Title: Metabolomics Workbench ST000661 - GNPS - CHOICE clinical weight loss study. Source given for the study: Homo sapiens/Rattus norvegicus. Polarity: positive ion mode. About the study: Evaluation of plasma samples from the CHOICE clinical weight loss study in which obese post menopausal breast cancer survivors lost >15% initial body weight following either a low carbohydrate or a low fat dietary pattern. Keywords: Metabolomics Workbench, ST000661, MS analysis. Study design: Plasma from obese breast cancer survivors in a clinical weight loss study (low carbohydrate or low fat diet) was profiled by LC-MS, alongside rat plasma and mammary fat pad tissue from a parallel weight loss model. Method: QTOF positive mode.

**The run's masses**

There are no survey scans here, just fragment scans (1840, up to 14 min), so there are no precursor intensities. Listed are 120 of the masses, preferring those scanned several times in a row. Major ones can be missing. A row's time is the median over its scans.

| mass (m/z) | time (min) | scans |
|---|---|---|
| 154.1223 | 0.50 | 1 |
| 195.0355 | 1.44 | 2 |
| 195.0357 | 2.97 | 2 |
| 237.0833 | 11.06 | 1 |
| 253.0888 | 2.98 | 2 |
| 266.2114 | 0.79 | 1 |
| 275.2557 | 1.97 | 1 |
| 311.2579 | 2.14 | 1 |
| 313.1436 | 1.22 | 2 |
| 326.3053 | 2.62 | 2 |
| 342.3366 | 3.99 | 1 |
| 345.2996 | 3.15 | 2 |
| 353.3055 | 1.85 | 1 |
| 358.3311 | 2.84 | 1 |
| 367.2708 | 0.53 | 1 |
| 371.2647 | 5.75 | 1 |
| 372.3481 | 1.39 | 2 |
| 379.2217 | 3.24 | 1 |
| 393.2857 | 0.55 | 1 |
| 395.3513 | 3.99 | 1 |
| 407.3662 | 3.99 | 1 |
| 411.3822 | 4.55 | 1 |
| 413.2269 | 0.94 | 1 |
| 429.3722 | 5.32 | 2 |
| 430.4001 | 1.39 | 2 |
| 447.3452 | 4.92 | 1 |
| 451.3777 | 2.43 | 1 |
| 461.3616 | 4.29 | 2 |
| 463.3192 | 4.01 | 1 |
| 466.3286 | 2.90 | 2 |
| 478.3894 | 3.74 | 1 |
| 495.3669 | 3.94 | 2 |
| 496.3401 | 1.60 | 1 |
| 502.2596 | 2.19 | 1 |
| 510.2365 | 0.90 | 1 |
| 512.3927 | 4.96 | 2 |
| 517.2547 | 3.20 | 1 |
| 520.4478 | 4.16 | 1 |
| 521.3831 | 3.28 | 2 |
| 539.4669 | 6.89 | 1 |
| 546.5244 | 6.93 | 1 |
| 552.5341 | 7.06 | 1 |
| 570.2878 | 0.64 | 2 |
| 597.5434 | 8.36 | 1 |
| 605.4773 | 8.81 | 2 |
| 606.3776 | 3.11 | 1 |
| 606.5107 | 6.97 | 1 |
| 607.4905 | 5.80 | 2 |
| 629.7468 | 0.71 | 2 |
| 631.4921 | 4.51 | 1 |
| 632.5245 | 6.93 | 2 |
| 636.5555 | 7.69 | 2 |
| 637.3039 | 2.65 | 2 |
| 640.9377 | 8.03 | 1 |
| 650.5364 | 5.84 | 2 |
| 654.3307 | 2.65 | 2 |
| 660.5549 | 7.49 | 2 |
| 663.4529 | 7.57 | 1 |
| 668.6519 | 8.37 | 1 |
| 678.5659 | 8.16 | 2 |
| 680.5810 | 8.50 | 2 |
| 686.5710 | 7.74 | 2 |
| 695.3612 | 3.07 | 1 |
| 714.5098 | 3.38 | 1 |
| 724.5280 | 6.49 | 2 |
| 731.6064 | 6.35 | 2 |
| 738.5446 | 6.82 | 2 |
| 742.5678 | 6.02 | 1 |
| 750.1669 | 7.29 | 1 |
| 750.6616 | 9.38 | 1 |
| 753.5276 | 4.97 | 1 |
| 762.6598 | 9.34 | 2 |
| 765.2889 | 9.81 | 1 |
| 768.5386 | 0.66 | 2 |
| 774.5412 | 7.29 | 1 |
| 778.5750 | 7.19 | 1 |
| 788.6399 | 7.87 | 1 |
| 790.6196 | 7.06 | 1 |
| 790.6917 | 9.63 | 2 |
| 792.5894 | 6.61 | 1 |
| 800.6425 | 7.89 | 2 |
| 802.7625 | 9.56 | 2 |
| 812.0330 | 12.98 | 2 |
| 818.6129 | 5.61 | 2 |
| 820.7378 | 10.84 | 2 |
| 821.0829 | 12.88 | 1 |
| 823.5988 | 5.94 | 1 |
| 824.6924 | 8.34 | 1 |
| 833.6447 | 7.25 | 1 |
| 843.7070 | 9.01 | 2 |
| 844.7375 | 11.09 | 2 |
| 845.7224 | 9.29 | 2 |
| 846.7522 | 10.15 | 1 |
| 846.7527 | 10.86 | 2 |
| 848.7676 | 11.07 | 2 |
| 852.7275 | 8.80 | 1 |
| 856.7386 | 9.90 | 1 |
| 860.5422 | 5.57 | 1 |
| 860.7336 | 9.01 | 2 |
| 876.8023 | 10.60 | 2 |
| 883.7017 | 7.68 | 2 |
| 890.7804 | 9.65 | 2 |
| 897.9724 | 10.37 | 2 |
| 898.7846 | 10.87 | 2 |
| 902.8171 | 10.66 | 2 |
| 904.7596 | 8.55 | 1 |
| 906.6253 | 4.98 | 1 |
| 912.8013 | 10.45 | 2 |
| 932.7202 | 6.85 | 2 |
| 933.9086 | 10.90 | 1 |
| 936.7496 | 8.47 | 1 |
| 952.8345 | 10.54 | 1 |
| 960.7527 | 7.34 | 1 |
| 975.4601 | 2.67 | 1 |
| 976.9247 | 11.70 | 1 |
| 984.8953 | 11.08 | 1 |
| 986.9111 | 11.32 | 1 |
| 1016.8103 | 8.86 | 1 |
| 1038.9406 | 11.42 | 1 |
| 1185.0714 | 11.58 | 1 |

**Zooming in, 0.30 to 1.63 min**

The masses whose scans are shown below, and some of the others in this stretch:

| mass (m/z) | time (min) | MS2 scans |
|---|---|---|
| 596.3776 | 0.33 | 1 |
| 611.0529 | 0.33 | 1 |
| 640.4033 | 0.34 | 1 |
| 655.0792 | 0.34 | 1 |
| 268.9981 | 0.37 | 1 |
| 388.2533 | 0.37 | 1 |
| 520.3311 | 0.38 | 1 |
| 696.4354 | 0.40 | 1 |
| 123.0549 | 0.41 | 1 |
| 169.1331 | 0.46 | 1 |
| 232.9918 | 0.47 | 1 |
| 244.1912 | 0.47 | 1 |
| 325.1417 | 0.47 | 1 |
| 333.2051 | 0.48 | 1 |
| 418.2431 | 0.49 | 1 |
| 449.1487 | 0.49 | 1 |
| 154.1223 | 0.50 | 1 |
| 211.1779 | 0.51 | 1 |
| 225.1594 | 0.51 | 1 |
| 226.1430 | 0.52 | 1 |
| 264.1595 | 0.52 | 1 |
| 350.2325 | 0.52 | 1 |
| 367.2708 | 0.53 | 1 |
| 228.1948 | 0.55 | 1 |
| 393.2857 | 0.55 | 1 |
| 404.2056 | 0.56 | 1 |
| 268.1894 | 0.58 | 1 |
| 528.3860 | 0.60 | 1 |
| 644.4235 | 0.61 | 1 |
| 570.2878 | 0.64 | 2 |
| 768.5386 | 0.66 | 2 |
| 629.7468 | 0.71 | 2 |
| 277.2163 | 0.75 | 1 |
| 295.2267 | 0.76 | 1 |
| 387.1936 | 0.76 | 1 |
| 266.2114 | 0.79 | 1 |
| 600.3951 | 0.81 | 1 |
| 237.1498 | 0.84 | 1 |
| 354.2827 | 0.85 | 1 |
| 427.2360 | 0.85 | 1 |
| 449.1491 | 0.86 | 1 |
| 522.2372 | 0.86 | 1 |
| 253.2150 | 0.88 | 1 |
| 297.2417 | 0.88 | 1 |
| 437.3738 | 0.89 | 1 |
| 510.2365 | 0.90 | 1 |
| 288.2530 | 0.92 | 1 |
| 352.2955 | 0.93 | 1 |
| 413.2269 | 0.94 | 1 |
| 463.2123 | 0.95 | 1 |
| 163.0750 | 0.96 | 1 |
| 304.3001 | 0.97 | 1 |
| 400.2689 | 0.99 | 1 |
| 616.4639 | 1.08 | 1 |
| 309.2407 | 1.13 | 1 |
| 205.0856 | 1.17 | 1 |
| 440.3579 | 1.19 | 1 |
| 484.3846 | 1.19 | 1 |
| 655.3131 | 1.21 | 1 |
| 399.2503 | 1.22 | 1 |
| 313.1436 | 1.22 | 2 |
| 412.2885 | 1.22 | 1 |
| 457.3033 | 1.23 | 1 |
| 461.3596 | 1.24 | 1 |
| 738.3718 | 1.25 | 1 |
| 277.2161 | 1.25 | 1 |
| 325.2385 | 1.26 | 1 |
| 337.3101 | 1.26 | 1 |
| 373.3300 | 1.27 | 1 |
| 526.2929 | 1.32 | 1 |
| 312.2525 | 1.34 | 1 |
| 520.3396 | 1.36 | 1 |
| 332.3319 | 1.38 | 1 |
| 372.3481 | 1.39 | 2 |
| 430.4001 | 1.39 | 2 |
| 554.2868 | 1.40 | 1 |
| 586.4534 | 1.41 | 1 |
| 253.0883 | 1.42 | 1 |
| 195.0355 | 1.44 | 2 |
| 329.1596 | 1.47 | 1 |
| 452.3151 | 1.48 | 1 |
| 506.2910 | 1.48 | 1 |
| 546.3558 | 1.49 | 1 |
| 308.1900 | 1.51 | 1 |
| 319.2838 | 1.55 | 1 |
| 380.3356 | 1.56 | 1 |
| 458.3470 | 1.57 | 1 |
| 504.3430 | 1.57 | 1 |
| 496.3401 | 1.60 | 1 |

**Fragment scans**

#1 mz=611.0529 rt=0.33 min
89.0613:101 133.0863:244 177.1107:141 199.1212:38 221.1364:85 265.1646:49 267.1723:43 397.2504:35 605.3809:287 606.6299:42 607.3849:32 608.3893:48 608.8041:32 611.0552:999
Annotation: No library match. No confident formula. Low-mass fragments fit 133.0863 C6H13O3+.

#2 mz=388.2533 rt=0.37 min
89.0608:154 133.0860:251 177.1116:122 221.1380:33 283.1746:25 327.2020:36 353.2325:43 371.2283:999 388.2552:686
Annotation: Best structure, with high confidence: Octaethylene glycol, OCCOCCOCCOCCOCCOCCOCCOCCO (C16H34O9, [M+NH4]+). (p = 0.91). Likely class: Organooxygen compounds.
Peak assignments: 388.2552 precursor; 371.2283 C16H35O9+ (NH3 lost); 177.1116 C8H17O4+ from *CCOCCOCCOCCO; 133.0860 C6H13O3+ from *CCOCCOCCO
Structure candidates for C16H34O9 [M+NH4]+, most likely first: Octaethylene glycol, OCCOCCOCCOCCOCCOCCOCCOCCO, p=0.91; something else, p=0.09

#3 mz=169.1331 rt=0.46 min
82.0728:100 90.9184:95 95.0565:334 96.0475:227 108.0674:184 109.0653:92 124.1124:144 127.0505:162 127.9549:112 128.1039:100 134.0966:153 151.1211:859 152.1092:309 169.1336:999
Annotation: Ion C9H17N2O+, likely [M+H]+ of C9H16N2O; structure open.

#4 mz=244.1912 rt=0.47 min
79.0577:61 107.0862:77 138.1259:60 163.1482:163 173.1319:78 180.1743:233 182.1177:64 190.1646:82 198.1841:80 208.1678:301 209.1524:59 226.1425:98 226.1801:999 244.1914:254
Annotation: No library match. No confident formula. Losses from the precursor: H2O to 226.1801. Low-mass fragments fit 173.1319 C13H17+.

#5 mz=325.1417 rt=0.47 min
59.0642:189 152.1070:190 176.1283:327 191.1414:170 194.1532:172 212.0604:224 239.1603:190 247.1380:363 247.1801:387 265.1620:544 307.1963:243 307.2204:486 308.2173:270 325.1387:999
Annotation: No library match. No confident formula.

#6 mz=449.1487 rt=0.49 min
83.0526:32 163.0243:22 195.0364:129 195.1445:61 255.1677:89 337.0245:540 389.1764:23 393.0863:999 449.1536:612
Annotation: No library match. Ranked ion formulas (unconfirmed): C20H25N4O6S+ 0.32. Losses from the precursor: C4H8 to 393.0863.

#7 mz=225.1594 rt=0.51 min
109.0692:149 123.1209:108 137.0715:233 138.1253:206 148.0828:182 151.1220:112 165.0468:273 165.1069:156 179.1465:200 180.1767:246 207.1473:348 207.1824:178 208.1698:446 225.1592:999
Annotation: Ion formula probably C12H21N2O2+.

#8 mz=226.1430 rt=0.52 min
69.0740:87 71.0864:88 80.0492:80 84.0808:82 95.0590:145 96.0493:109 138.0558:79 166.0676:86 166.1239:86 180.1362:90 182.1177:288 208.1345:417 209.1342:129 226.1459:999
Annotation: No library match. No confident formula. Low-mass fragments fit 138.0558 C7H8NO2+, 84.0808 C5H10N+, 80.0492 C5H6N+, 71.0864 C5H11+.

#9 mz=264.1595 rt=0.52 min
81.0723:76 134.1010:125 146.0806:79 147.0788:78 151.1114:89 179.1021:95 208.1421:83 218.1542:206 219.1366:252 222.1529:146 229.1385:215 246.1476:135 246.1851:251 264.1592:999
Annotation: Ion formula probably C15H22NO3+.

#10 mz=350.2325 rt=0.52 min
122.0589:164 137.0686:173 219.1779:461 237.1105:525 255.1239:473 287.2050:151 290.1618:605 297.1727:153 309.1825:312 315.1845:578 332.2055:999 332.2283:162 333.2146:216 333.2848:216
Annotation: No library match. No confident formula.

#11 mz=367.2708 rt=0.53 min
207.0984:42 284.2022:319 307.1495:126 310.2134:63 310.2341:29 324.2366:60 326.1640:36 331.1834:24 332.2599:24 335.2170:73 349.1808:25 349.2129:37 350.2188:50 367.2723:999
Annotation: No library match. No confident formula.

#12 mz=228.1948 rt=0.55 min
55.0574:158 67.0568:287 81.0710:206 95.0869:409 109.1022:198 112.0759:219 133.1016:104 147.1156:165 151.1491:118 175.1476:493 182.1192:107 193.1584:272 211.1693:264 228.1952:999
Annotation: Ion C13H26NO2+, likely [M+H]+ of C13H25NO2; structure open. (p = 0.93). Likely class: Fatty Acyls.
Peak assignments: 228.1952 precursor; 211.1693 C13H23O2+ (NH3 lost); 193.1584 C13H21O+ (H2O + NH3 lost); 175.1476 C13H19+ (2 H2O + NH3 lost); 151.1491 C11H19+ (C2H7NO2 lost); 133.1016 C10H13+; 112.0759 C6H10NO+ (C7H16O lost); 109.1022 C8H13+ (C5H13NO2 lost); 81.0710 C6H9+ (C7H17NO2 lost)
Structure candidates for C13H25NO2 [M+H]+, most likely first: 13-aminotridec-8-enoic acid, NCCCCC=CCCCCCCC(=O)O, p=0.39; 1-(heptan-2-ylamino)cyclopentane-1-carboxylic acid, CCCCCC(C)NC1(C(=O)O)CCCC1, p=0.03; something else, p=0.58

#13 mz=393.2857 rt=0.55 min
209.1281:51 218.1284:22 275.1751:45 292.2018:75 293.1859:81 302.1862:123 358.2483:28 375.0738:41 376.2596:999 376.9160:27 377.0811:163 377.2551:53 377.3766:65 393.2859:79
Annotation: Composition C21H37N4O3+; not identified further. (p = 0.97). Likely class: Benzene and substituted derivatives.
Peak assignments: 393.2859 precursor; 377.2551 C20H33N4O3+ (CH4 lost); 376.2596 C21H34N3O3+ (NH3 lost); 293.1859 C16H25N2O3+ (C5H12N2 lost); 292.2018 C16H26N3O2+ (C5H11NO lost); 275.1751 C16H23N2O2+ (C5H14N2O lost); 209.1281 C11H17N2O2+ (C10H20N2O lost)

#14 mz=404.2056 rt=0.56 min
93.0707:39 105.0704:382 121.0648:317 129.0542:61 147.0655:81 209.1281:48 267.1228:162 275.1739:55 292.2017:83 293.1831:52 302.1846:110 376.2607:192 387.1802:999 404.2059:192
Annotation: Ion C22H30NO6+, likely [M+NH4]+ of C22H26O6; structure open. (p = 0.97).
Peak assignments: 404.2059 precursor; 387.1802 C22H27O6+ (NH3 lost); 267.1228 C14H19O5+ (C8H11NO lost); 147.0655 C6H11O4+; 129.0542 C6H9O3+; 121.0648 C8H9O+; 105.0704 C8H9+
Structure candidates for C22H26O6 [M+NH4]+, most likely first: Cc1ccc(C2OC3COC(c4ccc(C)cc4)OC3C(C(O)CO)O2)cc1, p=0.47; Cc1cccc(C2OC3COC(c4cccc(C)c4)OC3C(C(O)CO)O2)c1, p=0.06; Cc1ccccc1C1OC2COC(c3ccccc3C)OC2C(C(O)CO)O1, p=0.05; Cc1ccc(C2OCC(C3OC(c4ccc(C)cc4)OC3C(O)CO)O2)cc1, p=0.04; something else, p=0.38

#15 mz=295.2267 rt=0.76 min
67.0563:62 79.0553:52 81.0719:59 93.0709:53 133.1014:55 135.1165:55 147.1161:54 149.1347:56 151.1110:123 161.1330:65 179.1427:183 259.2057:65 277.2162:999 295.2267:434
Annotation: Composition C18H31O3+; not identified further. (p = 1.00).
Peak assignments: 295.2267 precursor; 277.2162 C18H29O2+ (H2O lost); 259.2057 C18H27O+ (2 H2O lost); 179.1427 C12H19O+ (C6H12O2 lost); 161.1330 C12H17+ (C6H14O3 lost); 151.1110 C10H15O+ (C8H16O2 lost); 147.1161 C11H15+ (C7H16O3 lost); 135.1165 C10H15+ (C8H16O3 lost); 133.1014 C10H13+ (C8H18O3 lost); 93.0709 C7H9+; 79.0553 C6H7+

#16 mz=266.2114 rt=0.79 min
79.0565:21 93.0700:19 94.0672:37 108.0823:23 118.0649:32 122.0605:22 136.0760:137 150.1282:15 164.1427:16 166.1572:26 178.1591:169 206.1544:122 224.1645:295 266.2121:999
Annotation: Composition C16H28NO2+; not identified further. (p = 0.94).
Peak assignments: 266.2121 precursor; 224.1645 C13H22NO2+ (C3H6 lost); 206.1544 C13H20NO+ (C3H8O lost); 178.1591 C12H20N+ (C4H8O2 lost); 164.1427 C11H18N+ (C5H10O2 lost); 150.1282 C10H16N+ (C6H12O2 lost); 136.0760 C8H10NO+ (C8H18O lost); 122.0605 C7H8NO+ (C9H20O lost); 118.0649 C8H8N+; 93.0700 C7H9+ (C9H19NO2 lost)

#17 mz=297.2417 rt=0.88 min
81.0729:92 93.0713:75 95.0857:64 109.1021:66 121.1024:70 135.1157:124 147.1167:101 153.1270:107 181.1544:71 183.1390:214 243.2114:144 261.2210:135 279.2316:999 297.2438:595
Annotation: Composition C18H33O3+; not identified further. (p = 1.00).
Peak assignments: 297.2438 precursor; 279.2316 C18H31O2+ (H2O lost); 261.2210 C18H29O+ (2 H2O lost); 243.2114 C18H27+ (3 H2O lost); 183.1390 C11H19O2+ (C7H14O lost); 153.1270 C10H17O+ (C8H16O2 lost); 147.1167 C11H15+; 109.1021 C8H13+ (C10H20O3 lost); 95.0857 C7H11+

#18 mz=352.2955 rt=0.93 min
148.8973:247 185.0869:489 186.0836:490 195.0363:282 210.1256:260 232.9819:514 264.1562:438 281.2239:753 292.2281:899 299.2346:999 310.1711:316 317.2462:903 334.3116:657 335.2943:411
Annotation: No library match. Ranked ion formulas (unconfirmed): C20H38N3O2+ 0.10.

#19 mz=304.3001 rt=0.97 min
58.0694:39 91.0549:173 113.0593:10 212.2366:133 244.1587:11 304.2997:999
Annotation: [M]+ of C21H38N: Benzododecinium, CCCCCCCCCCCC[N+](C)(C)Cc1ccccc1, or an isomer much like it. (p = 0.96). Likely class: Benzene and substituted derivatives.
Peak assignments: 304.2997 precursor; 212.2366 C14H30N+ (C7H8 lost); 91.0549 C7H7+

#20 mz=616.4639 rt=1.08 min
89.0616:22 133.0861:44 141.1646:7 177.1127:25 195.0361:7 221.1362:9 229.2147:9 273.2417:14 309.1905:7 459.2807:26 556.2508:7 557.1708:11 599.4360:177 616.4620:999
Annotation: Ion C30H66NO11+, likely [M+NH4]+ of C30H62O11; structure open. (p = 0.97). Likely class: Organooxygen compounds.
Peak assignments: 616.4620 precursor; 599.4360 C30H63O11+ (NH3 lost); 459.2807 C20H43O11+ (C10H23N lost); 309.1905 C14H29O7+; 273.2417 C16H33O3+; 177.1127 C8H17O4+; 133.0861 C6H13O3+
Structure candidates for C30H62O11 [M+NH4]+, most likely first: CCCCCCCCCCOCCOCCOCCOCCOCCOCCOCCOCCOCCOCCO, p=0.45; CCCCCCC(CCC)OCCOCCOCCOCCOCCOCCOCCOCCOCCOCCO, p=0.05; something else, p=0.50

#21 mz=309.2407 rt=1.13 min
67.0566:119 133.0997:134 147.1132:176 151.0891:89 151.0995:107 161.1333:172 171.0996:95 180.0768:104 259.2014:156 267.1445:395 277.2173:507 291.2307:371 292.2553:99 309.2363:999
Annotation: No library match. No confident formula. Losses from the precursor: H2O to 291.2307. Low-mass fragments fit 147.1132 C6H15N2O2+.

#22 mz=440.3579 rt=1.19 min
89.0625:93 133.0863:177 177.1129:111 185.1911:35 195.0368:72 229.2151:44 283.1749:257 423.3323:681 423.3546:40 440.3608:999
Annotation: [M+NH4]+ of C22H46O7; a weak lead is CCCCCCCCCCOCCOCCOCCOCCOCCOCCO or something close to it. (p = 0.60). Likely class: Organooxygen compounds.
Peak assignments: 440.3608 precursor; 423.3323 C22H47O7+ (NH3 lost); 283.1749 C12H27O7+ (C10H23N lost); 185.1911 C12H25O+; 177.1129 C8H17O4+; 133.0863 C6H13O3+

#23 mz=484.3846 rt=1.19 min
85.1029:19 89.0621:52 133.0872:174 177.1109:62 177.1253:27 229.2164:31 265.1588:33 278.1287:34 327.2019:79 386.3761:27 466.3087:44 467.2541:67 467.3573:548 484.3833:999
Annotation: Ion formula probably C24H54NO8+. This spectrum alone may not be enough to confirm it. (p = 0.66).
Peak assignments: 484.3833 precursor; 467.3573 C24H51O8+ (NH3 lost); 327.2019 C14H31O8+ (C10H23N lost); 229.2164 C14H29O2+
Structure candidates for C24H50O8 [M+NH4]+, most likely first: CCCCCCCCCCC(O)COCCOCCOCCOCCOCCOCCO, p=0.31; something else, p=0.69

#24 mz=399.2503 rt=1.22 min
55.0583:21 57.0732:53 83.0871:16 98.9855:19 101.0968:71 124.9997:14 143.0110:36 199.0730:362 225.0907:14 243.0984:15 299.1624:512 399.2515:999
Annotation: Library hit: Tri(butoxyethyl)phosphate; C18H39O7P; [M+H]+; C(COP(=O)(OCCOCCCC)OCCOCCCC)OCCCC. Compound class: Organic acids and derivatives > Organic phosphoric acids and derivatives.
Peak assignments: 399.2515 precursor; 299.1624 C12H28O6P+ from *OP(=O)(OCCOCCCC)OCCOCCCC; 243.0984 C8H20O6P+ (C10H20O lost); 199.0730 C6H16O5P+; 143.0110 C2H8O5P+; 124.9997 C2H6O4P+; 101.0968 C6H13O+ from *CCOCCCC

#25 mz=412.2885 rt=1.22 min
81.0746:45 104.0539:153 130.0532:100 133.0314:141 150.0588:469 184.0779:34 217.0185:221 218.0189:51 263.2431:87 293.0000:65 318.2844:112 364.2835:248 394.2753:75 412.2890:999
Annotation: Ion C23H42NO3S+, likely [M+H]+ of C23H41NO3S; structure open. (p = 0.95). Likely class: Carboxylic acids and derivatives.
Peak assignments: 412.2890 precursor; 364.2835 C22H38NO3+ (CH4S lost); 150.0588 C5H12NO2S+; 133.0314 C5H9O2S+; 104.0539 C4H10NS+

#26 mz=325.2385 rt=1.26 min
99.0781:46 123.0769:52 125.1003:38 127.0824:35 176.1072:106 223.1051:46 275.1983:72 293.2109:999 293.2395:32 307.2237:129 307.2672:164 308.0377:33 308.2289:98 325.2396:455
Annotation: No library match. Ranked ion formulas (unconfirmed): C19H33O4+ 0.10.

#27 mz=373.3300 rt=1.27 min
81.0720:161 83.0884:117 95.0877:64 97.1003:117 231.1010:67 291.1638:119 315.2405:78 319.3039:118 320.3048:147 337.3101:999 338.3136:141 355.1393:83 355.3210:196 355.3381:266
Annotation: Composition C22H45O4+; not identified further. (p = 0.92).
Peak assignments: 355.3210 C22H43O3+ (H2O lost); 337.3101 C22H41O2+ (2 H2O lost)

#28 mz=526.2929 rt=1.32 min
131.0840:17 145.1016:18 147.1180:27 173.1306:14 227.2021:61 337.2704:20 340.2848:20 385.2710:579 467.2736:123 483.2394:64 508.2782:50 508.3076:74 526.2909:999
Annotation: LPE 22:6, C27H44NO7P, [M+H]+; lysophosphatidylethanolamine by its class-specific fragments.
Peak assignments: 526.2909 precursor; 483.2394 C24H38NO7P+•; 147.1180 C11H15+

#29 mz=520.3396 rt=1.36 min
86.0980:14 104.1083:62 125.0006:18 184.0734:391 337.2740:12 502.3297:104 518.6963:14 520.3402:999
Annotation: [M+H]+ of LPC 18:2, C26H50NO7P (rule-based lipid annotation).
Peak assignments: 520.3402 precursor; 502.3297 C26H49NO6P+ (H2O lost); 184.0734 C5H15NO4P+; 125.0006 C2H6O4P+

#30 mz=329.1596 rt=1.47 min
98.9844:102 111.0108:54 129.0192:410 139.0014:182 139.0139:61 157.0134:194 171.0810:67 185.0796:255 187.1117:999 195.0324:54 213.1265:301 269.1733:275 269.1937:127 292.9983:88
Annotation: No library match. No confident formula. Low-mass fragments fit 139.0139 C5H3N2O3+, 129.0192 C5H5O4+.

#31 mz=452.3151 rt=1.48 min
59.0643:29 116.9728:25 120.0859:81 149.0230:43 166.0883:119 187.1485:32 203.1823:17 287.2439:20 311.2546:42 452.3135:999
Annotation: Ion formula probably C29H42NO3+.

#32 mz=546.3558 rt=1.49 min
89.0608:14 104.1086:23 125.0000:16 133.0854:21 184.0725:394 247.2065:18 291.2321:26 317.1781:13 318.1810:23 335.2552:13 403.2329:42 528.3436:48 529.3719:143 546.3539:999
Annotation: Fragments are those of a lysophosphatidylcholine. Mass fits LPC 20:3, C28H52NO7P, as [M+H]+.
Peak assignments: 546.3539 precursor; 528.3436 C28H51NO6P+ (H2O lost); 291.2321 C19H31O2+; 247.2065 C17H27O+; 184.0725 C5H15NO4P+; 125.0000 C2H6O4P+

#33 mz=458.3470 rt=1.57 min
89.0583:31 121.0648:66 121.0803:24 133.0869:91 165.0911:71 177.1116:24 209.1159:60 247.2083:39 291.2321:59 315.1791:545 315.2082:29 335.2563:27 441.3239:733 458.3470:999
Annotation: Ion C25H48NO6+, likely [M+NH4]+ of C25H44O6; structure open. (p = 0.99). Likely class: Benzene and substituted derivatives.
Peak assignments: 458.3470 precursor; 441.3239 C25H45O6+ (NH3 lost); 315.1791 C16H27O6+ (C9H21N lost); 165.0911 C10H13O2+; 121.0648 C8H9O+
Structure candidates for C25H44O6 [M+NH4]+, most likely first: CCCCCCC(C)(C)c1ccc(OCCOCCOCCOCCOCCO)cc1, p=0.50; CCCCCCCCCc1ccc(OCCOCCOCCOCCOCCO)cc1, p=0.06; CCC(C)CCC(CC)c1ccc(OCCOCCOCCOCCOCCO)cc1, p=0.04; CCCCCC(C)(CC)c1ccc(OCCOCCOCCOCCOCCO)cc1, p=0.04; something else, p=0.36

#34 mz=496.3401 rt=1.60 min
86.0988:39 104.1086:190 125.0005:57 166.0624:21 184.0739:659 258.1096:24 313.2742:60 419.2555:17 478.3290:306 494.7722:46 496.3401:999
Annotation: Lipid: LPC 16:0 (C24H50NO7P, [M+H]+).
Peak assignments: 496.3401 precursor; 478.3290 C24H49NO6P+ (H2O lost); 313.2742 C19H37O3+ (C5H14NO4P lost); 184.0739 C5H15NO4P+; 125.0005 C2H6O4P+

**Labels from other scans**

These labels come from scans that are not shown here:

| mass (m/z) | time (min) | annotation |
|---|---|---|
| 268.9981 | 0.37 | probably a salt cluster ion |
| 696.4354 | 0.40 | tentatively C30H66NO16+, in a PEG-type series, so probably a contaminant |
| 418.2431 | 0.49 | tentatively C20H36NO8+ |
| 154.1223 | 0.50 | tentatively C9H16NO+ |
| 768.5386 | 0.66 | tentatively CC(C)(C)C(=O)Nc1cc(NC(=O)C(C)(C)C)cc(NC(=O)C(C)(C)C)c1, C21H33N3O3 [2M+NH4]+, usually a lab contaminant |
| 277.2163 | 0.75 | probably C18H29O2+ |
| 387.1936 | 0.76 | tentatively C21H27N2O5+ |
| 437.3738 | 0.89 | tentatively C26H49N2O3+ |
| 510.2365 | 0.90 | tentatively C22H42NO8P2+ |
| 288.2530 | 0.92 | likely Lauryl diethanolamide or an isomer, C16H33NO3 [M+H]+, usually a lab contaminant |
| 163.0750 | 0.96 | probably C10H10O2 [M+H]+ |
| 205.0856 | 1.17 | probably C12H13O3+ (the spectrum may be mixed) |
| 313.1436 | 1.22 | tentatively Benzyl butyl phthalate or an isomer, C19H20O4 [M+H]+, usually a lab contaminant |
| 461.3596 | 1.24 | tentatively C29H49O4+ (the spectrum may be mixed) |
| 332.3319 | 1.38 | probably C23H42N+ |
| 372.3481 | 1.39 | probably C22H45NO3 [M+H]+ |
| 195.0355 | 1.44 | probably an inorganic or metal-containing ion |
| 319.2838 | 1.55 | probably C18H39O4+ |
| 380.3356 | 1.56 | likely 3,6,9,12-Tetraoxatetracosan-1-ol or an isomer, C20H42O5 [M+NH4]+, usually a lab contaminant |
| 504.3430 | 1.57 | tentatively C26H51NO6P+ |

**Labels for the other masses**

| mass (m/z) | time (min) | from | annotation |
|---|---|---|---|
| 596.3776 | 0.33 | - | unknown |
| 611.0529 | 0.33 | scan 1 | unknown |
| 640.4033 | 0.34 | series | probably an ethoxylated polymer, one of a series 44.026 Da apart in neutral mass |
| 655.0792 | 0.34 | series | probably an ethoxylated polymer, one of a series 44.026 Da apart in neutral mass |
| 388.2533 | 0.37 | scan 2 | Octaethylene glycol, C16H34O9 [M+NH4]+, usually a lab contaminant |
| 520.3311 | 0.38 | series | probably an ethoxylated polymer, one of a series 44.026 Da apart in neutral mass |
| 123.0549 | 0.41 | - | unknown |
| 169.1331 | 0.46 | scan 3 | probably C9H16N2O [M+H]+ |
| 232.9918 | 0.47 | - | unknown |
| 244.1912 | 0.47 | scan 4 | unknown |
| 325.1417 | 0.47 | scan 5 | unknown |
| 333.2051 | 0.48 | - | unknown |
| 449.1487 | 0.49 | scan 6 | unknown |
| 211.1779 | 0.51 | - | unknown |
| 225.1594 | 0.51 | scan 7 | tentatively C12H21N2O2+ |
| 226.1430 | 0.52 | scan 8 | unknown |
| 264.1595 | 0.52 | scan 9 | tentatively C15H22NO3+ |
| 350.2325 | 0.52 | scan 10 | unknown |
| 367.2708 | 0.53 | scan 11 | unknown |
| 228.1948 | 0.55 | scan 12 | probably C13H25NO2 [M+H]+ |
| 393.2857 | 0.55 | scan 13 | C21H37N4O3+ |
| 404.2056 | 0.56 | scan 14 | probably C22H26O6 [M+NH4]+ |
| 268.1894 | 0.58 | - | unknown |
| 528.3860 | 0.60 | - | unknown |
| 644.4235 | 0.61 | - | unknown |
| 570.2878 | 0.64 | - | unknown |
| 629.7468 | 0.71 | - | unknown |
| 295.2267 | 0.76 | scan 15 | C18H31O3+ |
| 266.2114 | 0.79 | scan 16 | C16H28NO2+ |
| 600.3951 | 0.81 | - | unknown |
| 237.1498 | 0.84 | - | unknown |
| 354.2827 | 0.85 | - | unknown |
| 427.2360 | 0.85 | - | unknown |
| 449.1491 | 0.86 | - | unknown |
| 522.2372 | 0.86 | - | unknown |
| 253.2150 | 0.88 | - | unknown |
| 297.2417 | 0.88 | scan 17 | C18H33O3+ |
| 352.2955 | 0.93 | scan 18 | unknown |
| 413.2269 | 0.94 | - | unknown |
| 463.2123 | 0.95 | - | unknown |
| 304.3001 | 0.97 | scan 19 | Benzododecinium or an isomer, C21H38N [M]+, usually a lab contaminant |
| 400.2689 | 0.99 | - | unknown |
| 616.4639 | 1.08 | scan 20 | probably C30H62O11 [M+NH4]+ |
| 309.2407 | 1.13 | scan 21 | unknown |
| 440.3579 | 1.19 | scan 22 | tentatively CCCCCCCCCCOCCOCCOCCOCCOCCOCCO or an isomer, C22H46O7 [M+NH4]+, usually a lab contaminant |
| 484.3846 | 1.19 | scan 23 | tentatively C24H54NO8+ |
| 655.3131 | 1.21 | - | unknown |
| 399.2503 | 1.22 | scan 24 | putatively Tri(butoxyethyl)phosphate, C18H39O7P [M+H]+, usually a lab contaminant |
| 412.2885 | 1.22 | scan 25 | probably C23H41NO3S [M+H]+ |
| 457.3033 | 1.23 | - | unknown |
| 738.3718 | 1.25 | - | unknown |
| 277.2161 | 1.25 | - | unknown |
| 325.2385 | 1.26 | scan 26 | unknown |
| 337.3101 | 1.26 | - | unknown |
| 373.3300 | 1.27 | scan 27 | C22H45O4+ |
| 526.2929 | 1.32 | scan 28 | LPE 22:6, C27H44NO7P [M+H]+ |
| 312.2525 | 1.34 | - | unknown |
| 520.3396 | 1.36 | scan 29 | LPC 18:2, C26H50NO7P [M+H]+ |
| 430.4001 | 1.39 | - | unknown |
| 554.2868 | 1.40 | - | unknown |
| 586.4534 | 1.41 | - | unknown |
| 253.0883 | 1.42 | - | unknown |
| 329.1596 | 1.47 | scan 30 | unknown |
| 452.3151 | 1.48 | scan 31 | tentatively C29H42NO3+ |
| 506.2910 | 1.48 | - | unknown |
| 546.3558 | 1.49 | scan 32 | LPC 20:3, C28H52NO7P [M+H]+ |
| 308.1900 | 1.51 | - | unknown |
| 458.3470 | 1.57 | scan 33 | probably C25H44O6 [M+NH4]+ |
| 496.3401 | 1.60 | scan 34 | LPC 16:0, C24H50NO7P [M+H]+ |